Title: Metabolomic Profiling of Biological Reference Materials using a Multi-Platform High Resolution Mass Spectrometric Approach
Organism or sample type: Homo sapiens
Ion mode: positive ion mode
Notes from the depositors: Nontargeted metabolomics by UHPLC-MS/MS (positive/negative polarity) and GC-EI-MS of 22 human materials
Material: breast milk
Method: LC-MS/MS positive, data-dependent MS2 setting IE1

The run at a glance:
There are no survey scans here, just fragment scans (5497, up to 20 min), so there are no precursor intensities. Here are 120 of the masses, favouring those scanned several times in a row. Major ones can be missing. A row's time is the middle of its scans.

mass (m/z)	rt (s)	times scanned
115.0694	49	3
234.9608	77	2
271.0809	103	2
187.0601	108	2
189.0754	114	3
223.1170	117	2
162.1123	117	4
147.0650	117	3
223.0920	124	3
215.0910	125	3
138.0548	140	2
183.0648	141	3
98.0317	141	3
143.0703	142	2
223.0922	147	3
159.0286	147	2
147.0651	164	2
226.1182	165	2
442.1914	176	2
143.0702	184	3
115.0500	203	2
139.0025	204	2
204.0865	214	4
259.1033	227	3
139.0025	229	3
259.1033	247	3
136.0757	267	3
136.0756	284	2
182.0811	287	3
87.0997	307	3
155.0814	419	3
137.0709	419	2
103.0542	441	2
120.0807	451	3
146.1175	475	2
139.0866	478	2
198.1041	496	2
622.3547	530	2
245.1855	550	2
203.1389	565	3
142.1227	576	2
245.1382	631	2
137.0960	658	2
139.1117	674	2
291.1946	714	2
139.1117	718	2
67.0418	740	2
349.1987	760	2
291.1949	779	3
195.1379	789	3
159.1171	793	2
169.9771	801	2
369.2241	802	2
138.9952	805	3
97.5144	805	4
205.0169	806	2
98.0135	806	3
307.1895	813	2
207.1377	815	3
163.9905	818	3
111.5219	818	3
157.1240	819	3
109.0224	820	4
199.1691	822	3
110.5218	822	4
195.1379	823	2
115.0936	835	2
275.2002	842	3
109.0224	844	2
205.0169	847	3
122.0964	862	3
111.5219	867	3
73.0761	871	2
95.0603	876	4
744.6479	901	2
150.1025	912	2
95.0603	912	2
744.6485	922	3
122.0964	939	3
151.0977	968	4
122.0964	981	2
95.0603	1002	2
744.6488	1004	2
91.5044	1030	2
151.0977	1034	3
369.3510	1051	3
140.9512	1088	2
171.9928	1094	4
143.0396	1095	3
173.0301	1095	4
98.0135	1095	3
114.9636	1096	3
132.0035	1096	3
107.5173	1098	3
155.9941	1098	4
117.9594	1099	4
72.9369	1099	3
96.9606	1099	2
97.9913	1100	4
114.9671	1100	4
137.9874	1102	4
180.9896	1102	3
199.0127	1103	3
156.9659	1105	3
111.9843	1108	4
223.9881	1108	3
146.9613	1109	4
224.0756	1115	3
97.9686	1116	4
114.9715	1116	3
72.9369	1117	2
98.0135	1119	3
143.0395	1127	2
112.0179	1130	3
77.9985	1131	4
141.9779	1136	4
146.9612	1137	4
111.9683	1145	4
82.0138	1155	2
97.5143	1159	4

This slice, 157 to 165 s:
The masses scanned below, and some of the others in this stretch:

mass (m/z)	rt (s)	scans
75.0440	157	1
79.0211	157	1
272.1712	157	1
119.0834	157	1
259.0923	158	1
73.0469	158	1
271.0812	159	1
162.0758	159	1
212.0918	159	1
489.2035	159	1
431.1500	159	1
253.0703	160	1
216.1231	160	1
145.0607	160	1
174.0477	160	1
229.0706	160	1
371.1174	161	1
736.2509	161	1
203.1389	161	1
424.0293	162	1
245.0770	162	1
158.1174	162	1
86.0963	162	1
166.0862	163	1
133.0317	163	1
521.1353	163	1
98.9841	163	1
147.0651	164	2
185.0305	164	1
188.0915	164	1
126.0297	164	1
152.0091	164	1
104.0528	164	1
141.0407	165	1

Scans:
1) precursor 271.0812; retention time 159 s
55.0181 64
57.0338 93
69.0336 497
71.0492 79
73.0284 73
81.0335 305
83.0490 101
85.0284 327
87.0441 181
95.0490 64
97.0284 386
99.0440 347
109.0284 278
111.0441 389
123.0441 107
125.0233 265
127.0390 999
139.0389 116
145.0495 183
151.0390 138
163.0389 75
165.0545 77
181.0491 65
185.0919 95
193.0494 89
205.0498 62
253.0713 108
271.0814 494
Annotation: Composition C12H15O7+; not identified further. Estimated probability 0.99.
Peak assignments: 271.0814: C12H15O7+ (precursor); 253.0713: C12H13O6+ loss of H2O; 205.0498: C11H9O4+; 193.0494: C10H9O4+ loss of C2H6O3; 181.0491: C9H9O4+ loss of C3H6O3; 165.0545: C9H9O3+; 163.0389: C9H7O3+; 151.0390: C8H7O3+; 145.0495: C6H9O4+; 139.0389: C7H7O3+; 127.0390: C6H7O3+; 125.0233: C6H5O3+; 123.0441: C7H7O2+; 111.0441: C6H7O2+; 109.0284: C6H5O2+; 99.0440: C5H7O2+; 97.0284: C5H5O2+; 95.0490: C6H7O+; 87.0441: C4H7O2+; 85.0284: C4H5O2+; 83.0490: C5H7O+; 81.0335: C5H5O+; 73.0284: C3H5O2+; 71.0492: C4H7O+; 69.0336: C4H5O+; 57.0338: C3H5O+; 55.0181: C3H3O+

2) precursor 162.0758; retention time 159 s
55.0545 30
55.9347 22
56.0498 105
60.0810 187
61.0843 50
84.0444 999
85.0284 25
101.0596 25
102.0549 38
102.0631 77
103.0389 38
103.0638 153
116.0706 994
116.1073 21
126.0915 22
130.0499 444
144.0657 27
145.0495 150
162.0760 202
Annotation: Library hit: Glutamic acid gamma methyl ester; C6H11NO4; [M+H]+; COC(=O)CCC(N)C(=O)O.
Peak assignments: 162.0760: C6H12NO4+ (precursor); 145.0495: C6H9O4+ loss of NH3; 144.0657: C6H10NO3+ loss of H2O; 130.0499: C5H8NO3+ loss of CH4O; 116.0706: C5H10NO2+ loss of CH2O2; 103.0389: C4H7O3+ loss of C2H5NO; 102.0549: C4H8NO2+ (piece *CCC(N)C(=O)O); 85.0284: C4H5O2+ loss of C2H7NO2; 84.0444: C4H6NO+ loss of C2H6O3; 56.0498: C3H6N+

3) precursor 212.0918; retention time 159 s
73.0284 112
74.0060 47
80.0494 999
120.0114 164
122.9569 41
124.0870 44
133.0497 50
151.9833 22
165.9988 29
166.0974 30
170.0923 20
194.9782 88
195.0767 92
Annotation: [M]+ of C10H14NO4; best candidate, uncertain: 2-(hydroxymethyl)-5-pyridin-1-ium-1-yloxolane-3,4-diol, OCC1OC([n+]2ccccc2)C(O)C1O. Estimated probability 0.54.
Peak assignments: 133.0497: C5H9O4+ loss of C5H5N; 80.0494: C5H6N+; 73.0284: C3H5O2+
Structure candidates for C10H14NO4 [M]+, most likely first: 2-(hydroxymethyl)-5-pyridin-1-ium-1-yloxolane-3,4-diol, OCC1OC([n+]2ccccc2)C(O)C1O: 0.54; 2-pyridin-1-ium-1-yloxane-3,4,5-triol, OC1COC([n+]2ccccc2)C(O)C1O: 0.06; something else: 0.40

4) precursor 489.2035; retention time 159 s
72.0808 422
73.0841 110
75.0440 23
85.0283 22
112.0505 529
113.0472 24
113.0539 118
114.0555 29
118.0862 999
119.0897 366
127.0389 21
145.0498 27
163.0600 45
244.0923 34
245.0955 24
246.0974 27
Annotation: Small ions: 118.0862 C5H12NO2+, 112.0505 C4H6N3O+, 72.0808 C4H10N+. No confident formula. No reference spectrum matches.

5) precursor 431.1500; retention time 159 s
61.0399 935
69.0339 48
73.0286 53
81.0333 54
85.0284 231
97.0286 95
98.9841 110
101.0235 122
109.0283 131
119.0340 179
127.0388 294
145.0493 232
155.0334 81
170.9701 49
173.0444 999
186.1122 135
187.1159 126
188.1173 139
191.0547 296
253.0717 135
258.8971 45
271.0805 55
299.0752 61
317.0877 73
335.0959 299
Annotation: Small ions: 173.0444 C7H9O5+, 127.0388 C6H7O3+, 119.0340 C4H7O4+, 109.0283 C6H5O2+, 101.0235 C4H5O3+, 97.0286 C5H5O2+, 85.0284 C4H5O2+, 81.0333 C5H5O+, 73.0286 C3H5O2+. No confident formula. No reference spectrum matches.

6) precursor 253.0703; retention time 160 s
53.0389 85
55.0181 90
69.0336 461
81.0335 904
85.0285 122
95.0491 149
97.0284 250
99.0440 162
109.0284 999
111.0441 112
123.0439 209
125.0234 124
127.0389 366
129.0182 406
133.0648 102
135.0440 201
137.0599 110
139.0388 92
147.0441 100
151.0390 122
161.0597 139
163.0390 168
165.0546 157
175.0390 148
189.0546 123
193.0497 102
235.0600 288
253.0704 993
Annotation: Composition C12H13O6+; not identified further. Estimated probability 0.93.
Peak assignments: 253.0704: C12H13O6+ (precursor); 235.0600: C12H11O5+ loss of H2O; 193.0497: C10H9O4+ loss of C2H4O2; 189.0546: C11H9O3+ loss of CH2O2 + H2O; 175.0390: C10H7O3+ loss of C2H6O3; 165.0546: C9H9O3+ loss of C3H4O3; 163.0390: C9H7O3+ loss of C3H6O3; 161.0597: C10H9O2+ loss of C2H4O4; 151.0390: C8H7O3+; 147.0441: C9H7O2+; 139.0388: C7H7O3+; 137.0599: C8H9O2+; 135.0440: C8H7O2+; 133.0648: C9H9O+; 129.0182: C5H5O4+; 127.0389: C6H7O3+; 125.0234: C6H5O3+; 123.0439: C7H7O2+; 111.0441: C6H7O2+; 109.0284: C6H5O2+; 99.0440: C5H7O2+; 97.0284: C5H5O2+; 95.0491: C6H7O+; 85.0285: C4H5O2+; 81.0335: C5H5O+; 69.0336: C4H5O+; 55.0181: C3H3O+; 53.0389: C4H5+

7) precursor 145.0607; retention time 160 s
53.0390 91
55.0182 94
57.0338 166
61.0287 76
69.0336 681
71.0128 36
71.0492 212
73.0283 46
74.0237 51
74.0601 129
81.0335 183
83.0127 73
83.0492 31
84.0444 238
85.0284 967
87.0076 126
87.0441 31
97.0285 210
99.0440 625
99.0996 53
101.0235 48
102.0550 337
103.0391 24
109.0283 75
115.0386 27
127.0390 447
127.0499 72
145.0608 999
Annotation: C5H9N2O3+; most likely C5H8N2O3 as [M+H]+. No structure assigned. Estimated probability 0.96.
Peak assignments: 145.0608: C5H9N2O3+ (precursor); 127.0499: C5H7N2O2+ loss of H2O; 102.0550: C4H8NO2+ loss of HNCO; 101.0235: C4H5O3+ loss of CH4N2; 87.0076: C3H3O3+ loss of C2H6N2; 85.0284: C4H5O2+ loss of CH4N2O; 84.0444: C4H6NO+ loss of CH3NO2; 83.0127: C4H3O2+ loss of CH6N2O; 74.0601: C3H8NO+ loss of C2HNO2; 74.0237: C2H4NO2+ loss of C3H5NO; 73.0283: C3H5O2+ loss of C2H4N2O; 71.0492: C4H7O+ loss of CH2N2O2; 69.0336: C4H5O+ loss of CH4N2O2; 61.0287: C2H5O2+ loss of C3H4N2O; 57.0338: C3H5O+ loss of C2H4N2O2; 55.0182: C3H3O+ loss of C2H6N2O2; 53.0390: C4H5+ loss of CH4N2O3

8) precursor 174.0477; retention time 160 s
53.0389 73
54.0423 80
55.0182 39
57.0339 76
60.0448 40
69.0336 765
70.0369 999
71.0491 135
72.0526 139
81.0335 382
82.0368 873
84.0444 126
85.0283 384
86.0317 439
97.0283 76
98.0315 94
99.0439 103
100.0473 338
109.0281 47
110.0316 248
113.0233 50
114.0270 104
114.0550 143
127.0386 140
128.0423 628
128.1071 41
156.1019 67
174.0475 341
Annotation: Composition C7H9O5+; not identified further. What was isolated is the M+1 isotope of that ion.

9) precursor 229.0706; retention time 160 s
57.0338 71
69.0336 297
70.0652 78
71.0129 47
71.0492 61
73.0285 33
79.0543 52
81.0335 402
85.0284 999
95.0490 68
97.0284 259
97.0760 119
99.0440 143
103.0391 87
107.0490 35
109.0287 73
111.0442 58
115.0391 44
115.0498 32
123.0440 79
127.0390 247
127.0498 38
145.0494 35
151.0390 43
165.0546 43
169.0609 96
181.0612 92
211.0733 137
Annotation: Composition C10H13O6+; not identified further. Estimated probability 1.00.
Peak assignments: 165.0546: C9H9O3+ loss of CH2O2 + H2O; 151.0390: C8H7O3+ loss of C2H6O3; 127.0390: C6H7O3+; 123.0440: C7H7O2+; 115.0391: C5H7O3+; 111.0442: C6H7O2+; 109.0287: C6H5O2+; 103.0391: C4H7O3+; 99.0440: C5H7O2+; 97.0284: C5H5O2+; 95.0490: C6H7O+; 85.0284: C4H5O2+; 81.0335: C5H5O+; 79.0543: C6H7+; 71.0492: C4H7O+; 71.0129: C3H3O2+; 69.0336: C4H5O+; 57.0338: C3H5O+

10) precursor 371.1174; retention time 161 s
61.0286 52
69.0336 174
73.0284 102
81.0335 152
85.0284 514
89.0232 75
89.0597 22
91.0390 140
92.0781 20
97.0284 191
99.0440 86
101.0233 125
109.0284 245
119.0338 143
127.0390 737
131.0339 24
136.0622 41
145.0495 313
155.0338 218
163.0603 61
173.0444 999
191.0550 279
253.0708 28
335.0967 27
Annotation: C13H23O12+; most likely C13H22O12 as [M+H]+. No structure assigned. Estimated probability 0.98. Likely class: Organooxygen compounds.
Peak assignments: 191.0550: C7H11O6+; 173.0444: C7H9O5+; 163.0603: C6H11O5+; 155.0338: C7H7O4+; 145.0495: C6H9O4+; 127.0390: C6H7O3+; 119.0338: C4H7O4+; 109.0284: C6H5O2+; 101.0233: C4H5O3+; 99.0440: C5H7O2+; 97.0284: C5H5O2+; 91.0390: C3H7O3+; 89.0232: C3H5O3+; 85.0284: C4H5O2+; 81.0335: C5H5O+; 73.0284: C3H5O2+; 69.0336: C4H5O+; 61.0286: C2H5O2+

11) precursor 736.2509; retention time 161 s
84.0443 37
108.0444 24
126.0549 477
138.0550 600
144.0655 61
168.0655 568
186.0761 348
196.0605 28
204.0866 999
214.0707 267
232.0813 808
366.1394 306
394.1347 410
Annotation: Tentatively CC(=O)NC1C(OC2C(OCC3OC(C(=O)O)C(O)C3O)OC(C(O)CO)C(O)C2O)OC(CO)C(OC2OC(CO)C(O)C(O)C2O)C1O or a related isomer (C27H45NO22, [M+H]+). Estimated probability 0.51. Likely class: Organooxygen compounds.
Peak assignments: 394.1347: C15H24NO11+; 366.1394: C14H24NO10+; 232.0813: C9H14NO6+; 214.0707: C9H12NO5+; 204.0866: C8H14NO5+; 186.0761: C8H12NO4+; 168.0655: C8H10NO3+; 144.0655: C6H10NO3+; 138.0550: C7H8NO2+; 126.0549: C6H8NO2+
Structure candidates for C27H45NO22 [M+H]+, most likely first: CC(=O)NC1C(OC2C(OCC3OC(C(=O)O)C(O)C3O)OC(C(O)CO)C(O)C2O)OC(CO)C(OC2OC(CO)C(O)C(O)C2O)C1O: 0.36; CC(=O)NC1C(OC2C(OCC3OC(C(=O)O)C(O)C3O)OC(C(O)CO)C(O)C2O)OC(CO)C(O)C1OC1OC(CO)C(O)C(O)C1O: 0.12; COC1OC(COC2OC(CO)C(OC3OC(C(=O)O)C(O)C(O)C3O)C(O)C2O)C(OC2OC(CO)C(O)C(O)C2O)C(O)C1NC(C)=O: 0.04; something else: 0.48

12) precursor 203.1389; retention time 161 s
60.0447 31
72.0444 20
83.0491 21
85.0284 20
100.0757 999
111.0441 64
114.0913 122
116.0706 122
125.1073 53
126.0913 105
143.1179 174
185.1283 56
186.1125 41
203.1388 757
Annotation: Composition C9H19N2O3+; not identified further. Estimated probability 0.99.
Peak assignments: 203.1388: C9H19N2O3+ (precursor); 186.1125: C9H16NO3+ loss of NH3; 185.1283: C9H17N2O2+ loss of H2O; 143.1179: C7H15N2O+ loss of C2H4O2; 126.0913: C7H12NO+ loss of C2H7NO2; 125.1073: C7H13N2+ loss of C2H6O3; 116.0706: C5H10NO2+ loss of C4H9NO; 114.0913: C6H12NO+ loss of C3H7NO2; 111.0441: C6H7O2+; 100.0757: C5H10NO+

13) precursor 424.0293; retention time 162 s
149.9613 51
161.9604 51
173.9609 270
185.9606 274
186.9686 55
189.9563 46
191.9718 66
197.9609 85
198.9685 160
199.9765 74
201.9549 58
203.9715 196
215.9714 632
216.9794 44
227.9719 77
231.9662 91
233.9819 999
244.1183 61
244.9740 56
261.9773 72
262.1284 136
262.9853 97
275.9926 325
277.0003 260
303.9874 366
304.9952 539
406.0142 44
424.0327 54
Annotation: Reads as inorganic or metal-containing ion. Estimated probability 0.80.

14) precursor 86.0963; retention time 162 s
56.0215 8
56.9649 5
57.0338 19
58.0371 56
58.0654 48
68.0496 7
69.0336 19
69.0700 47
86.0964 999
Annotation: C5H12N+; most likely C5H11N as [M+H]+. No structure assigned.

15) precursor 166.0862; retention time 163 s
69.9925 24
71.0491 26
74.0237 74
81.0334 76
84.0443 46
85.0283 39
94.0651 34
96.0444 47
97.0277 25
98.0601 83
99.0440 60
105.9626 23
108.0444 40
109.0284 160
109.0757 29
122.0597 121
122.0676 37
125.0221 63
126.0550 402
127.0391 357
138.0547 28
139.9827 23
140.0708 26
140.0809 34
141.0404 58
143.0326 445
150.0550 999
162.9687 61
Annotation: C9H12NO2+; most likely C9H11NO2 as [M+H]+. No structure assigned. Estimated probability 0.90.
Peak assignments: 150.0550: C8H8NO2+ loss of CH4; 126.0550: C6H8NO2+ loss of C3H4; 122.0597: C7H8NO+ loss of C2H4O; 109.0284: C6H5O2+ loss of C3H7N; 108.0444: C6H6NO+ loss of C3H6O; 99.0440: C5H7O2+ loss of C4H5N; 98.0601: C5H8NO+ loss of C4H4O; 96.0444: C5H6NO+ loss of C4H6O; 84.0443: C4H6NO+ loss of C5H6O; 81.0334: C5H5O+ loss of C4H7NO; 74.0237: C2H4NO2+ loss of C7H8
Structure candidates for C9H11NO2 [M+H]+, most likely first: 4-(Dimethylamino)benzoic acid, CN(C)c1ccc(C(=O)O)cc1: 0.25; something else: 0.75

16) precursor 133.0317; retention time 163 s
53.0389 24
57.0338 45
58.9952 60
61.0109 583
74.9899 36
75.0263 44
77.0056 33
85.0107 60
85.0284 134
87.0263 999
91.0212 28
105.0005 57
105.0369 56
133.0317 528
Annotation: C5H9O2S+; most likely C5H8O2S as [M+H]+. No structure assigned. Estimated probability 0.93. Likely class: Lactones.
Peak assignments: 133.0317: C5H9O2S+ (precursor); 105.0369: C4H9OS+ loss of CO; 105.0005: C3H5O2S+ loss of C2H4; 87.0263: C4H7S+ loss of CH2O2; 85.0284: C4H5O2+ loss of CH4S; 85.0107: C4H5S+ loss of CH4O2; 75.0263: C3H7S+ loss of C2H2O2; 61.0109: C2H5S+ loss of C3H4O2; 58.9952: C2H3S+ loss of C3H6O2; 57.0338: C3H5O+ loss of C2H4OS
Structure candidates for C5H8O2S [M+H]+, most likely first: 3-methylsulfanyloxolan-2-one, CSC1CCOC1=O: 0.42; something else: 0.58

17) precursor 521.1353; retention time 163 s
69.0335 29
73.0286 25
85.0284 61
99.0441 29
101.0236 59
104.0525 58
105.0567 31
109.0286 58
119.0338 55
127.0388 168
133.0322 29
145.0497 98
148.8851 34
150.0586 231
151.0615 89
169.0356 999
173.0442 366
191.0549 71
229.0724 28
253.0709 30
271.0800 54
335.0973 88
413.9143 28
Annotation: Small ions: 145.0497 C6H9O4+, 127.0388 C6H7O3+, 119.0338 C4H7O4+, 109.0286 C6H5O2+, 101.0236 C4H5O3+, 85.0284 C4H5O2+. No confident formula. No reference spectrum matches.

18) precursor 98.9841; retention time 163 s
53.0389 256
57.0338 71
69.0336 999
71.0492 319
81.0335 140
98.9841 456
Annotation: No confident formula. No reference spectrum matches.

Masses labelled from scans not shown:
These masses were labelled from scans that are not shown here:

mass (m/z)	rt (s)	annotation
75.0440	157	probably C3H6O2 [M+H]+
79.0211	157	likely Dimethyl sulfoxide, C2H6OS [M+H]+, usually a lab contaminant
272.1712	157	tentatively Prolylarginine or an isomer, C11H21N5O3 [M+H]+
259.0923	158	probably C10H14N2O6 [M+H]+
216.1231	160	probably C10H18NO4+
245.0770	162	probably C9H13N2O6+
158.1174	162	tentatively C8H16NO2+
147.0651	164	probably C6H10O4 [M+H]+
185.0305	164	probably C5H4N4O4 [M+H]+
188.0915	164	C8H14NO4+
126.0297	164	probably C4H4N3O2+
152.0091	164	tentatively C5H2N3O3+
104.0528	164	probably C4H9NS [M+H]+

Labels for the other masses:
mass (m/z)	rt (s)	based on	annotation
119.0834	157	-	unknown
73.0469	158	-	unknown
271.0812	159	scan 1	C12H15O7+
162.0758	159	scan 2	putatively Glutamic acid gamma methyl ester, C6H11NO4 [M+H]+
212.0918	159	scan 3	tentatively 2-(hydroxymethyl)-5-pyridin-1-ium-1-yloxolane-3,4-diol, C10H14NO4 [M]+
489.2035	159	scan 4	unknown
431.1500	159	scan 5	unknown
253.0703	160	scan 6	C12H13O6+
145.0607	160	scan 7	probably C5H8N2O3 [M+H]+
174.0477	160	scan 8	perhaps an isotope peak of C7H9O5+
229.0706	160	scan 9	C10H13O6+
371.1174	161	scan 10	probably C13H22O12 [M+H]+
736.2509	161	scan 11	tentatively CC(=O)NC1C(OC2C(OCC3OC(C(=O)O)C(O)C3O)OC(C(O)CO)C(O)C2O)OC(CO)C(OC2OC(CO)C(O)C(O)C2O)C1O or an isomer, C27H45NO22 [M+H]+
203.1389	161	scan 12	C9H19N2O3+
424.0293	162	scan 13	probably an inorganic or metal-containing ion
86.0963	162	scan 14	probably C5H11N [M+H]+
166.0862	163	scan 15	probably C9H11NO2 [M+H]+
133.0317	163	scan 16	probably C5H8O2S [M+H]+
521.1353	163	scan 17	unknown
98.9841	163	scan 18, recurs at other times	unknown (perhaps background, or a peak's tail)
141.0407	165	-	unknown